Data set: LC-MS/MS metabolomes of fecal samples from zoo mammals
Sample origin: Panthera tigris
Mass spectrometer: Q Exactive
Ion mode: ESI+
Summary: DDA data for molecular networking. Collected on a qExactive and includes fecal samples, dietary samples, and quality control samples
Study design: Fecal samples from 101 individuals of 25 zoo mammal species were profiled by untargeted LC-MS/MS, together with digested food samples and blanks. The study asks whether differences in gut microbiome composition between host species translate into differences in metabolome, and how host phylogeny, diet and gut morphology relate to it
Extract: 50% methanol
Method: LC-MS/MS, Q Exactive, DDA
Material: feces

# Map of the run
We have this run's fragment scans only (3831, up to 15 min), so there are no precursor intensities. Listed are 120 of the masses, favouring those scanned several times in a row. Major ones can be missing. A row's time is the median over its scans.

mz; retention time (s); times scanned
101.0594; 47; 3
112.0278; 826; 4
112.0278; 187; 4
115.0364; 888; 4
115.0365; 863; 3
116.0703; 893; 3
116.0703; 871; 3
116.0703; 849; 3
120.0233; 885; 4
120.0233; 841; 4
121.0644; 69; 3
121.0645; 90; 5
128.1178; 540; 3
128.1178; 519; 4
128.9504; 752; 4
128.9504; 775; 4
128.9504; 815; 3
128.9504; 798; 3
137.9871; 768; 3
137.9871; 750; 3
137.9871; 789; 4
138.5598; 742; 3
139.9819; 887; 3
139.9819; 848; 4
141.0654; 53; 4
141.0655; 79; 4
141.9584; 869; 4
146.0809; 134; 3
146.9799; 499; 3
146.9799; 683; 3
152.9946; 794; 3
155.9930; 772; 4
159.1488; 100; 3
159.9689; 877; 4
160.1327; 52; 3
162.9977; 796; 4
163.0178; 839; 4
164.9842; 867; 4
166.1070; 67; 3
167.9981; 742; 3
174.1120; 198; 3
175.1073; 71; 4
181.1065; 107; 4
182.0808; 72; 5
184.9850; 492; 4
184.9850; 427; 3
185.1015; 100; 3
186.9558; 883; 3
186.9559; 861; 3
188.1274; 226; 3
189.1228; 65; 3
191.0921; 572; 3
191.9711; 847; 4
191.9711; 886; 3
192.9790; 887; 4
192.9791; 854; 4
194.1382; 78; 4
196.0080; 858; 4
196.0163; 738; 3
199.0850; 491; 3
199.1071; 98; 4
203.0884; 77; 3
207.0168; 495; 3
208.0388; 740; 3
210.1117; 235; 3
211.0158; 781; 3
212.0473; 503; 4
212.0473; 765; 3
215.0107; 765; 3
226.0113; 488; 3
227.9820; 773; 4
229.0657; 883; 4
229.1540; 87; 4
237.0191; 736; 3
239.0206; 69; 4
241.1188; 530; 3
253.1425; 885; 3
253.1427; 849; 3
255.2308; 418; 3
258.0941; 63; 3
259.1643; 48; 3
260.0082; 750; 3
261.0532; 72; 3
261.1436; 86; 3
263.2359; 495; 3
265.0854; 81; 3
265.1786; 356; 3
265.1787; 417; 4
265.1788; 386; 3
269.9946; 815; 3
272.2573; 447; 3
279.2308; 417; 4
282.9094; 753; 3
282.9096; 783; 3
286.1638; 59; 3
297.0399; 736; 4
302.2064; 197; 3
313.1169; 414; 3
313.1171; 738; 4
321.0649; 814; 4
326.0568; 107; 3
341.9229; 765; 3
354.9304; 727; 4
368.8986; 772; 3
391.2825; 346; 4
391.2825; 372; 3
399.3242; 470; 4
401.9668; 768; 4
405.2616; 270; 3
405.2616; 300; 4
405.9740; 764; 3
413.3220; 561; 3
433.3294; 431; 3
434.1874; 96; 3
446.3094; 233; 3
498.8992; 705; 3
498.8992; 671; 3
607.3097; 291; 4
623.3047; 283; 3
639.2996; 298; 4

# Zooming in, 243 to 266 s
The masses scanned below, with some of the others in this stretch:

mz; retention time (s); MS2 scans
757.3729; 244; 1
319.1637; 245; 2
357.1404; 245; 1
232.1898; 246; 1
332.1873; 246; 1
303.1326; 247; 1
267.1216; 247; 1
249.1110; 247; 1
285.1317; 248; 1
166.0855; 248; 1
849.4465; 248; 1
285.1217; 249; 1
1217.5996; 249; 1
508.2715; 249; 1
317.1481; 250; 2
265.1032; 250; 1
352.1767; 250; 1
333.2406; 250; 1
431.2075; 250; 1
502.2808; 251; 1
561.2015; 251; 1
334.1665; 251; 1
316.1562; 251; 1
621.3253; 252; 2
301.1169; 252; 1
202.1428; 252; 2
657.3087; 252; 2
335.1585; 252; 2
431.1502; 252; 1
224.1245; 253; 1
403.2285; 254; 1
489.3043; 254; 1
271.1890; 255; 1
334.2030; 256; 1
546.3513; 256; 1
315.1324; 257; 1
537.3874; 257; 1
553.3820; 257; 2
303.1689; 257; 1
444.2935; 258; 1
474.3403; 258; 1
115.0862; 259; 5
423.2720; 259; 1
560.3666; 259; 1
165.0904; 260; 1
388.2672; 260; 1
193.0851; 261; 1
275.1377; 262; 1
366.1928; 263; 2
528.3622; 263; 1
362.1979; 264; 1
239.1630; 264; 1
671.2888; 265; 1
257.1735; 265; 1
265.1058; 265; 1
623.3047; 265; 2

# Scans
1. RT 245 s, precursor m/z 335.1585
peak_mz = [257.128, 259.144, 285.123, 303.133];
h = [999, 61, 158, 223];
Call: Ion C17H23N2O5+, likely [M+H]+ of C17H22N2O5; structure open. Confidence 0.91.
Assigned peaks: 303.133: C16H19N2O4+ loss of CH4O; 285.123: C16H17N2O3+; 259.144: C15H19N2O2+ loss of C2H4O3; 257.128: C15H17N2O2+ loss of C2H6O3

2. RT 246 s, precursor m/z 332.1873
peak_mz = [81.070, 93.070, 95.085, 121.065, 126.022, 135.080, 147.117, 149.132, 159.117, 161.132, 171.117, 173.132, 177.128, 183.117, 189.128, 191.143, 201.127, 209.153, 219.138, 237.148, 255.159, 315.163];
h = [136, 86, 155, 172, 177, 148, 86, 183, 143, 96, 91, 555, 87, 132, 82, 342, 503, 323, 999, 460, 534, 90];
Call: The ion is C16H30NO4S+. Confidence 0.90.
Assigned peaks: 315.163: C16H27O4S+ loss of NH3; 255.159: C14H23O4+ loss of C2H7NS; 237.148: C14H21O3+; 219.138: C14H19O2+; 209.153: C13H21O2+; 201.127: C14H17O+; 191.143: C13H19O+; 189.128: C13H17O+; 183.117: C14H15+; 177.128: C12H17O+; 173.132: C13H17+; 171.117: C13H15+; 161.132: C12H17+; 159.117: C12H15+; 149.132: C11H17+; 147.117: C11H15+; 135.080: C9H11O+; 121.065: C8H9O+; 95.085: C7H11+; 93.070: C7H9+; 81.070: C6H9+

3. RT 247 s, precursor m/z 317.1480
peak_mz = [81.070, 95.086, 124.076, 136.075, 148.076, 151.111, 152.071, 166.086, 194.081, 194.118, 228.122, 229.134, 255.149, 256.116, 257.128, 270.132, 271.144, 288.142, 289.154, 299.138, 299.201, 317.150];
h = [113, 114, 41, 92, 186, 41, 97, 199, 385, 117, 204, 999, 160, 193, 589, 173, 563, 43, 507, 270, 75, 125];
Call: Ion C17H21N2O4+, likely [M+H]+ of C17H20N2O4; structure open. Confidence 0.78.
Assigned peaks: 317.150: precursor; 299.138: C17H19N2O3+ loss of H2O; 289.154: C16H21N2O3+ loss of CO; 271.144: C16H19N2O2+ loss of CH2O2; 257.128: C15H17N2O2+ loss of C2H4O2; 255.149: C16H19N2O+ loss of CH2O3; 229.134: C14H17N2O+ loss of C3H4O3; 194.118: C11H16NO2+; 194.081: C10H12NO3+; 166.086: C9H12NO2+; 152.071: C8H10NO2+; 151.111: C10H15O+; 148.076: C9H10NO+; 136.075: C8H10NO+; 124.076: C7H10NO+; 95.086: C7H11+; 81.070: C6H9+

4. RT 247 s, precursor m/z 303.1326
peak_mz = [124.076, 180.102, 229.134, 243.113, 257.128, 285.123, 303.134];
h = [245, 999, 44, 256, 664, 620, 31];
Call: The ion is C16H19N2O4+. Confidence 0.99.
Assigned peaks: 303.134: precursor; 285.123: C16H17N2O3+ loss of H2O; 257.128: C15H17N2O2+ loss of CH2O2; 243.113: C14H15N2O2+ loss of C2H4O2; 229.134: C14H17N2O+ loss of C2H2O3; 180.102: C10H14NO2+; 124.076: C7H10NO+

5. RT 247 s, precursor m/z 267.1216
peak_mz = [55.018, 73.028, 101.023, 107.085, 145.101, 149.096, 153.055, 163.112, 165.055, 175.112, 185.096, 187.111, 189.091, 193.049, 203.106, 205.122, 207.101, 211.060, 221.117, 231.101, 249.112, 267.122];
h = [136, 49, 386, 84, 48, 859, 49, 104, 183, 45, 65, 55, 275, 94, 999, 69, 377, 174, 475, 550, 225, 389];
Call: Ion formula probably C14H19O5+. Confidence 0.79.
Assigned peaks: 267.122: precursor; 249.112: C14H17O4+ loss of H2O; 231.101: C14H15O3+ loss of 2 H2O; 221.117: C13H17O3+ loss of CH2O2; 211.060: C10H11O5+ loss of C4H8; 207.101: C12H15O3+ loss of C2H4O2; 205.122: C13H17O2+ loss of CH2O3; 203.106: C13H15O2+ loss of CH2O2 + H2O; 193.049: C10H9O4+ loss of C4H10O; 189.091: C12H13O2+ loss of C2H6O3; 187.111: C13H15O+ loss of CH4O4; 185.096: C13H13O+; 175.112: C12H15O+ loss of C2H4O4; 165.055: C9H9O3+; 163.112: C11H15O+; 153.055: C8H9O3+; 149.096: C10H13O+; 145.101: C11H13+; 107.085: C8H11+; 101.023: C4H5O3+; 73.028: C3H5O2+; 55.018: C3H3O+

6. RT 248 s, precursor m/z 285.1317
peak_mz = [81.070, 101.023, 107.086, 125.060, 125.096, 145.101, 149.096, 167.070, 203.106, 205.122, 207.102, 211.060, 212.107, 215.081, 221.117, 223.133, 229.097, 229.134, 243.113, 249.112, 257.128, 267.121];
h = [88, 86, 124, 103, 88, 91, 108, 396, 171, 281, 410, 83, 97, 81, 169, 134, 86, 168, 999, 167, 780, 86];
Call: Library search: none. Formula: undetermined. Precursor loses 2 H2O to 249.112, CH2O2 + H2O to 221.117. Low-mass fragments fit 167.070 C9H11O3+, 149.096 C10H13O+, 145.101 C11H13+, 125.096 C8H13O+, 125.060 C7H9O2+, 107.086 C8H11+, 101.023 C4H5O3+, 81.070 C6H9+.

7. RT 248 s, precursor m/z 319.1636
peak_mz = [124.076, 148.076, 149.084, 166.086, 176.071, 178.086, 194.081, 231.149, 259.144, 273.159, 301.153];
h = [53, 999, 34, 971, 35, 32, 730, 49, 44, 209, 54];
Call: Ion C17H23N2O4+, likely [M+H]+ of C17H22N2O4; structure open. Confidence 0.95.
Assigned peaks: 273.159: C16H21N2O2+ loss of CH2O2; 259.144: C15H19N2O2+ loss of C2H4O2; 231.149: C14H19N2O+ loss of C3H4O3; 194.081: C10H12NO3+; 166.086: C9H12NO2+; 148.076: C9H10NO+; 124.076: C7H10NO+

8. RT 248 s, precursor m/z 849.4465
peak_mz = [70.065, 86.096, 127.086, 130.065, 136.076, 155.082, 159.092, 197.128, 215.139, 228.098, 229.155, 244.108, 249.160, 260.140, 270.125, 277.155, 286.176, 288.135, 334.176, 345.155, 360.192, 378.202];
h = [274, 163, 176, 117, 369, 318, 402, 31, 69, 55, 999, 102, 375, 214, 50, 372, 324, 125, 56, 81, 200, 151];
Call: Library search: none. Formula: undetermined. Low-mass fragments fit 159.092 C10H11N2+, 155.082 C7H11N2O2+, 136.076 C8H10NO+, 130.065 C9H8N+, 127.086 C6H11N2O+, 86.096 C5H12N+, 70.065 C4H8N+. Often a marker: 159.092 (tryptophan immonium), 136.076 (tyrosine immonium), 86.096 (leucine or isoleucine immonium); isomers are possible.

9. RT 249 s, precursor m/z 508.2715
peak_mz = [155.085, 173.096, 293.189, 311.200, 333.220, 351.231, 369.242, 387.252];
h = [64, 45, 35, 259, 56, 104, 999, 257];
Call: Ion formula probably C27H42NO6S+. Confidence 0.67.
Assigned peaks: 387.252: C24H35O4+; 369.242: C24H33O3+; 351.231: C24H31O2+; 333.220: C24H29O+; 311.200: C21H27O2+; 173.096: C12H13O+; 155.085: C12H11+

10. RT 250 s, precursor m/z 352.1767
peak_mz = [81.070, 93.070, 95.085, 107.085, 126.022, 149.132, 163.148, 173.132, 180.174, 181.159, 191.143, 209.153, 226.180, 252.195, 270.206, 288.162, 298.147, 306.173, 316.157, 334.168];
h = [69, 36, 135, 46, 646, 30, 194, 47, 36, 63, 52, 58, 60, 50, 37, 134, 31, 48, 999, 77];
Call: Ion C15H30NO6S+, likely [M+H]+ of C15H29NO6S; structure open. Confidence 0.77.
Assigned peaks: 334.168: C15H28NO5S+ loss of H2O; 316.157: C15H26NO4S+ loss of 2 H2O; 306.173: C14H28NO4S+ loss of CH2O2; 288.162: C14H26NO3S+ loss of CH2O2 + H2O; 252.195: C15H26NO2+; 226.180: C13H24NO2+; 209.153: C13H21O2+; 191.143: C13H19O+; 181.159: C12H21O+; 173.132: C13H17+; 163.148: C12H19+; 126.022: C2H8NO3S+; 107.085: C8H11+; 95.085: C7H11+; 81.070: C6H9+
Structure candidates for C15H29NO6S [M+H]+, most likely first: O=C(O)CCCCCCCCCCCC(=O)NCCS(=O)(=O)O (in silico) 0.13; other 0.87

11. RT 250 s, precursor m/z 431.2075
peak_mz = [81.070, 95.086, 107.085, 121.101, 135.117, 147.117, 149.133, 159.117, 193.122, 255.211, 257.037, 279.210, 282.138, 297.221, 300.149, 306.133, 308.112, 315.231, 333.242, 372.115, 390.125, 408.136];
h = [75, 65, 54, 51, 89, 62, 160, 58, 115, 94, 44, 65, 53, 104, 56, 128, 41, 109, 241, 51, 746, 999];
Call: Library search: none. Formula: undetermined. Low-mass fragments fit 159.117 C12H15+, 149.133 C11H17+, 147.117 C11H15+, 135.117 C10H15+, 121.101 C9H13+, 107.085 C8H11+, 95.086 C7H11+, 81.070 C6H9+.

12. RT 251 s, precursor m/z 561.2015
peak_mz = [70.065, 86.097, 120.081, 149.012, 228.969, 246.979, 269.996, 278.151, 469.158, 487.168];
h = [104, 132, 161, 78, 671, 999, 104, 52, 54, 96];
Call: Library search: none. Formula: undetermined. Low-mass fragments fit 120.081 C8H10N+, 86.097 C5H12N+, 70.065 C4H8N+. Often a marker: 120.081 (phenylalanine immonium); isomers are possible.

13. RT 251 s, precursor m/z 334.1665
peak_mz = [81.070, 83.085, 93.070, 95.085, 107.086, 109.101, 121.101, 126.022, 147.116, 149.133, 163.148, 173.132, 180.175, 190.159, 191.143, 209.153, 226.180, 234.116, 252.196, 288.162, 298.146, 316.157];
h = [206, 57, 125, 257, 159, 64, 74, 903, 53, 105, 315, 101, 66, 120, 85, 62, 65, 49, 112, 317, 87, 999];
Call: Elutes with scan 10, and the two masses fit one molecule, C15H29NO6S, as [M+H]+ there and [M+H-H2O]+ here. That would make the ion C15H28NO5S+.
Assigned peaks: 316.157: C15H26NO4S+ loss of H2O; 298.146: C15H24NO3S+ loss of 2 H2O; 288.162: C14H26NO3S+ loss of CH2O2; 252.196: C15H26NO2+ loss of H2O3S; 234.116: C10H20NO3S+; 226.180: C13H24NO2+; 209.153: C13H21O2+; 191.143: C13H19O+; 190.159: C13H20N+; 180.175: C12H22N+; 173.132: C13H17+; 163.148: C12H19+; 149.133: C11H17+; 147.116: C11H15+; 126.022: C2H8NO3S+; 121.101: C9H13+; 109.101: C8H13+; 107.086: C8H11+; 95.085: C7H11+; 93.070: C7H9+; 83.085: C6H11+; 81.070: C6H9+

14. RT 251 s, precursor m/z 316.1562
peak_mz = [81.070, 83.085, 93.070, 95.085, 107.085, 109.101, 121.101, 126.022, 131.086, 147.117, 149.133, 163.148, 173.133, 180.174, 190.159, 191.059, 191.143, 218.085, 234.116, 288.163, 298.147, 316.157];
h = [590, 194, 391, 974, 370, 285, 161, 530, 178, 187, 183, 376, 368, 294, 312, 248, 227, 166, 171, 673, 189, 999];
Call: Appears at about the same time as scan 10, and together they fit one molecule, C15H29NO6S, as [M+H]+ there and [M+H-2H2O]+ here. So this ion is probably C15H26NO4S+.
Assigned peaks: 316.157: precursor; 298.147: C15H24NO3S+ loss of H2O; 288.163: C14H26NO3S+ loss of CO; 234.116: C10H20NO3S+ loss of C5H6O; 218.085: C9H16NO3S+ loss of C6H10O; 191.143: C13H19O+; 190.159: C13H20N+; 180.174: C12H22N+; 173.133: C13H17+; 163.148: C12H19+; 149.133: C11H17+; 147.117: C11H15+; 131.086: C10H11+; 126.022: C2H8NO3S+; 121.101: C9H13+; 109.101: C8H13+; 107.085: C8H11+; 95.085: C7H11+; 93.070: C7H9+; 83.085: C6H11+; 81.070: C6H9+

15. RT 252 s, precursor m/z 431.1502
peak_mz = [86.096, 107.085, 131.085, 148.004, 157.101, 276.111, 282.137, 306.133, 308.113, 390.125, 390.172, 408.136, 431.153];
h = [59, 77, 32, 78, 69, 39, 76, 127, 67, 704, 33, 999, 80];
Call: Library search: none. Formula: undetermined. Low-mass fragments fit 157.101 C12H13+, 107.085 C8H11+, 86.096 C5H12N+.

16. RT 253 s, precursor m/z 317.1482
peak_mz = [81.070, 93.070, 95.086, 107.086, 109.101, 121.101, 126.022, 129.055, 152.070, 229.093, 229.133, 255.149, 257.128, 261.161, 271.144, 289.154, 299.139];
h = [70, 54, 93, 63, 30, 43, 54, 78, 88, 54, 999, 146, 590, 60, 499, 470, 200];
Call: Ion C17H21N2O4+, likely [M+H]+ of C17H20N2O4; structure open. Confidence 0.83. Class: Tetrapyrroles and derivatives.
Assigned peaks: 299.139: C17H19N2O3+ loss of H2O; 289.154: C16H21N2O3+ loss of CO; 271.144: C16H19N2O2+ loss of CH2O2; 261.161: C15H21N2O2+ loss of C2O2; 257.128: C15H17N2O2+ loss of C2H4O2; 255.149: C16H19N2O+ loss of CH2O3; 229.133: C14H17N2O+ loss of C3H4O3; 152.070: C8H10NO2+; 129.055: C6H9O3+; 121.101: C9H13+; 107.086: C8H11+; 95.086: C7H11+; 93.070: C7H9+; 81.070: C6H9+
Structure candidates for C17H20N2O4 [M+H]+, most likely first: CCC1=C(C)C(=O)NC1=Cc1[nH]c(C=O)c(CCC(=O)O)c1C (in silico) 0.11; CCC1=C(C)C(=Cc2[nH]c(C=O)c(CCC(=O)O)c2C)NC1=O (in silico) 0.05; other 0.84

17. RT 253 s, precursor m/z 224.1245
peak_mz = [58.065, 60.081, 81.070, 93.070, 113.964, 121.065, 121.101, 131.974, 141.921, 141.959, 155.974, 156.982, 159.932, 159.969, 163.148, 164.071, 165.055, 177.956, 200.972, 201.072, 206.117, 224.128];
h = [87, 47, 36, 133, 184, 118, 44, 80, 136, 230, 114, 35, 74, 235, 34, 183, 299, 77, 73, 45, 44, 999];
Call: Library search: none. Formula: undetermined. Low-mass fragments fit 163.148 C12H19+, 81.070 C6H9+, 60.081 C3H10N+, 58.065 C3H8N+.

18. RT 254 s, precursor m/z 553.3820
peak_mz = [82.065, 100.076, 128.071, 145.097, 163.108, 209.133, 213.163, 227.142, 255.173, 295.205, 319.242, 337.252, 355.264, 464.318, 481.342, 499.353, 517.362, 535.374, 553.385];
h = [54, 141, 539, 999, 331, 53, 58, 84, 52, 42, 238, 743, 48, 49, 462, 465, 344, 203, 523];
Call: Level 3: related to the [M+H]+ ion of Orn-CA, CC(CCC(=O)NC(CCCN)C(=O)O)C1CCC2C3C(O)CC4CC(O)CCC4(C)C3CC(O)C12C, with +CH2O (+30.0106 Da). Formula C30H52N2O7, [M+H]+. The scaffold is a hypothesis.
Assigned peaks: 553.385: precursor; 535.374: C30H51N2O6+ loss of H2O; 517.362: C30H49N2O5+ loss of 2 H2O; 499.353: C30H47N2O4+ loss of 3 H2O; 481.342: C30H45N2O3+; 295.205: C21H27O+; 255.173: C18H23O+; 227.142: C16H19O+; 213.163: C16H21+; 209.133: C16H17+; 163.108: C6H15N2O3+; 145.097: C6H13N2O2+

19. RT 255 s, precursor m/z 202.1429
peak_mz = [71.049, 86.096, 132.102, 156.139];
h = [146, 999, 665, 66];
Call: Ion C10H20NO3+, likely [M+H]+ of C10H19NO3; structure open. Confidence 1.00. Class: Carboxylic acids and derivatives.
Assigned peaks: 156.139: C9H18NO+ loss of CH2O2; 132.102: C6H14NO2+ loss of C4H6O; 86.096: C5H12N+; 71.049: C4H7O+

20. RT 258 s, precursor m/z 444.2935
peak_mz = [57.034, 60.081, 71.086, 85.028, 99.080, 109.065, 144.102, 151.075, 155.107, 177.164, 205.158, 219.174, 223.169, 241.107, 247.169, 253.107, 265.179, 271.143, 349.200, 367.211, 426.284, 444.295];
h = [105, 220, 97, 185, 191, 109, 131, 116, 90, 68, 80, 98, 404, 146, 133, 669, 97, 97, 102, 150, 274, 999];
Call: Ion C23H42NO7+, likely [M+H]+ of C23H41NO7; structure open. Confidence 0.78.
Assigned peaks: 444.295: precursor; 426.284: C23H40NO6+ loss of H2O; 367.211: C20H31O6+; 349.200: C20H29O5+; 265.179: C16H25O3+; 241.107: C12H17O5+; 223.169: C14H23O2+; 219.174: C15H23O+; 205.158: C14H21O+; 177.164: C13H21+; 155.107: C9H15O2+; 151.075: C9H11O2+; 144.102: C7H14NO2+; 109.065: C7H9O+; 99.080: C6H11O+; 85.028: C4H5O2+; 71.086: C5H11+; 60.081: C3H10N+; 57.034: C3H5O+

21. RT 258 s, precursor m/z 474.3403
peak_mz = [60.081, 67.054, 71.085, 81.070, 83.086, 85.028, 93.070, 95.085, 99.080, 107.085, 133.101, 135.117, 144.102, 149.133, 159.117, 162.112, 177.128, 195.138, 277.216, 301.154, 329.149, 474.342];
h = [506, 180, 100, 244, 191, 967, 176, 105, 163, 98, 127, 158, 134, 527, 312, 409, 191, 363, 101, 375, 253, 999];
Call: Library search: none. Candidate ion formulas, none certain: C25H48NO7+ 0.61. Assuming C25H48NO7+: peaks explained: 195.138 C12H19O2+, 177.128 C12H17O+, 162.112 C7H16NO3+, 159.117 C12H15+, 149.133 C11H17+, 135.117 C10H15+, 133.101 C10H13+, 107.085 C8H11+, 99.080 C6H11O+, 95.085 C7H11+, 93.070 C7H9+, 85.028 C4H5O2+, 83.086 C6H11+, 81.070 C6H9+, 71.085 C5H11+, 67.054 C5H7+.

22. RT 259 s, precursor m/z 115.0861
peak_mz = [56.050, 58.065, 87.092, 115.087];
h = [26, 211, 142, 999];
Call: The ion is C5H11N2O+. May be an in-source fragment. Confidence 1.00.
Assigned peaks: 115.087: precursor; 87.092: C4H11N2+ loss of CO; 58.065: C3H8N+ loss of C2H3NO; 56.050: C3H6N+ loss of C2H5NO

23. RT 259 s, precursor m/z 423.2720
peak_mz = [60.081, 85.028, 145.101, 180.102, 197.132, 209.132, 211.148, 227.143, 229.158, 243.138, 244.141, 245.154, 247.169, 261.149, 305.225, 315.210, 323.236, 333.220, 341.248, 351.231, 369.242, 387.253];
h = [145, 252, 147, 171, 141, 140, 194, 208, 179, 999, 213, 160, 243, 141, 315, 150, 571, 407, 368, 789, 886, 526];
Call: Ion C24H39O6+, likely [M+H]+ of C24H38O6; structure open. Confidence 0.93. Class: Steroids and steroid derivatives.
Assigned peaks: 387.253: C24H35O4+ loss of 2 H2O; 369.242: C24H33O3+ loss of 3 H2O; 351.231: C24H31O2+; 341.248: C23H33O2+; 323.236: C23H31O+; 305.225: C23H29+; 261.149: C16H21O3+; 247.169: C16H23O2+; 245.154: C16H21O2+; 229.158: C16H21O+; 227.143: C16H19O+; 211.148: C16H19+; 209.132: C16H17+; 197.132: C15H17+; 145.101: C11H13+; 85.028: C4H5O2+
Structure candidates for C24H38O6 [M+H]+, most likely first: CC(CCC(=O)O)C1CCC2C3C(=O)C(O)C4CC(O)CCC4(C)C3CC(O)C12C 0.09; CC(CCC(=O)O)C1CCC2C3C(O)CC4CC(O)CCC4(C)C3C(=O)C(O)C12C 0.08; other 0.83

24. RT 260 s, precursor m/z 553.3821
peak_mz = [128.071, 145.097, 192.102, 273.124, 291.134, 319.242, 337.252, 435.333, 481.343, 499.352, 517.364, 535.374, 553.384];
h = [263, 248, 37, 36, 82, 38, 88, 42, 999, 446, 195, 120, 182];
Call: Ion C30H53N2O7+, likely [M+H]+ of C30H52N2O7; structure open. Confidence 0.90. Class: Steroids and steroid derivatives.
Assigned peaks: 553.384: precursor; 535.374: C30H51N2O6+ loss of H2O; 517.364: C30H49N2O5+ loss of 2 H2O; 499.352: C30H47N2O4+ loss of 3 H2O; 481.343: C30H45N2O3+; 435.333: C23H47O7+; 291.134: C15H19N2O4+; 145.097: C6H13N2O2+; 128.071: C6H10NO2+
Structure candidates for C30H52N2O7 [M+H]+, most likely first: CC(CCC(=O)NC(CCC(O)CN)C(=O)O)C1CCC2C3C(O)CC4CC(O)CCC4(C)C3CC(O)C12C (in silico) 0.15; CC(CCC(=O)NC(CC(O)CCN)C(=O)O)C1CCC2C3C(O)CC4CC(O)CCC4(C)C3CC(O)C12C (in silico) 0.03; CC(CCC(=O)NC(C(=O)O)C(O)CCCN)C1CCC2C3C(O)CC4CC(O)CCC4(C)C3CC(O)C12C (in silico) 0.03; other 0.79

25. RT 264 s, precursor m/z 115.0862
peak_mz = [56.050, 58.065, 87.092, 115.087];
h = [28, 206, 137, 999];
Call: The ion is C5H11N2O+. May be an in-source fragment. Confidence 1.00.
Assigned peaks: 115.087: precursor; 87.092: C4H11N2+ loss of CO; 58.065: C3H8N+ loss of C2H3NO; 56.050: C3H6N+ loss of C2H5NO

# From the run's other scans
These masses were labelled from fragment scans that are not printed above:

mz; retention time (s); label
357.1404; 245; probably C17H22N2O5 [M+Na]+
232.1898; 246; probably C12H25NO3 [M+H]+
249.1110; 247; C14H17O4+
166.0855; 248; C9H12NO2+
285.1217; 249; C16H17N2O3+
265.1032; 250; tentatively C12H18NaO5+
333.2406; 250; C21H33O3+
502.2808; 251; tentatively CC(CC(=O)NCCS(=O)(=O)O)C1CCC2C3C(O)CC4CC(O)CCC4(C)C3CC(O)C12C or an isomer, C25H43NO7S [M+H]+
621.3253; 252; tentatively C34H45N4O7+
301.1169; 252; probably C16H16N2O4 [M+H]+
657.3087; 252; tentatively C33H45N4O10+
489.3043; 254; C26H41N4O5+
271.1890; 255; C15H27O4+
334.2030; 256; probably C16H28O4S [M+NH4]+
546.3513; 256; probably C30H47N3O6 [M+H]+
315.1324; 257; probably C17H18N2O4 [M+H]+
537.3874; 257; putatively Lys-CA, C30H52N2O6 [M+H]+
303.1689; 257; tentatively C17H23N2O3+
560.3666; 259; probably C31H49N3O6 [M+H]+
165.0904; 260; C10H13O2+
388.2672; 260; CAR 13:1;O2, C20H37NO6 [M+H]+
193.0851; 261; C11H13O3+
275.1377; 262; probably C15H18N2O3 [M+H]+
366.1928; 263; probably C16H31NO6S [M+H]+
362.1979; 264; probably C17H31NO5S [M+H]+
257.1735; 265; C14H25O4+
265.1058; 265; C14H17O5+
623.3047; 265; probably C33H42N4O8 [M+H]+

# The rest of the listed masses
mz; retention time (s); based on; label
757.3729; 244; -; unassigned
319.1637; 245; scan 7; probably C17H22N2O4 [M+H]+
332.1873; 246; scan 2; C16H30NO4S+
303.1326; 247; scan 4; C16H19N2O4+
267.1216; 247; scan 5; tentatively C14H19O5+
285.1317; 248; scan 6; unassigned
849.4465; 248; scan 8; unassigned
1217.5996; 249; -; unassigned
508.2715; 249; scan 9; tentatively C27H42NO6S+
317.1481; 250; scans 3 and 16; probably C17H20N2O4 [M+H]+
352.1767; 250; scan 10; probably C15H29NO6S [M+H]+
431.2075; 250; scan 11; unassigned
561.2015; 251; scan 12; unassigned
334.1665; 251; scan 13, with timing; probably [M+H-H2O]+ of the molecule that gives 352.1767 (C15H29NO6S)
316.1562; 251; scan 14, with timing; probably [M+H-2H2O]+ of the molecule that gives 352.1767 (C15H29NO6S)
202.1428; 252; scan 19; probably C10H19NO3 [M+H]+
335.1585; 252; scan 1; probably C17H22N2O5 [M+H]+
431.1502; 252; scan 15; unassigned
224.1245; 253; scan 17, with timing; probably [M+Na]+ of the molecule that gives 202.1428 (C10H19NO3)
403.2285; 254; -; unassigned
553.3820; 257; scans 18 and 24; probably C30H52N2O7 [M+H]+
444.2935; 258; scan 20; probably C23H41NO7 [M+H]+
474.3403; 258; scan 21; unassigned
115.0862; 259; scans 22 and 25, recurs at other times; C5H11N2O+ (perhaps background, or a peak's tail)
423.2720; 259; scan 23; probably C24H38O6 [M+H]+
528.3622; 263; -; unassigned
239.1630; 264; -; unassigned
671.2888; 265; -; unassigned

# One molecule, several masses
- At 250 s, 3 masses probably come from one molecule, C15H29NO6S: 352.1767 [M+H]+, 334.1665 [M+H-H2O]+ and 316.1562 [M+H-2H2O]+.
- At 252 s, 2 masses probably come from one molecule, C10H19NO3: 202.1428 [M+H]+ and 224.1245 [M+Na]+.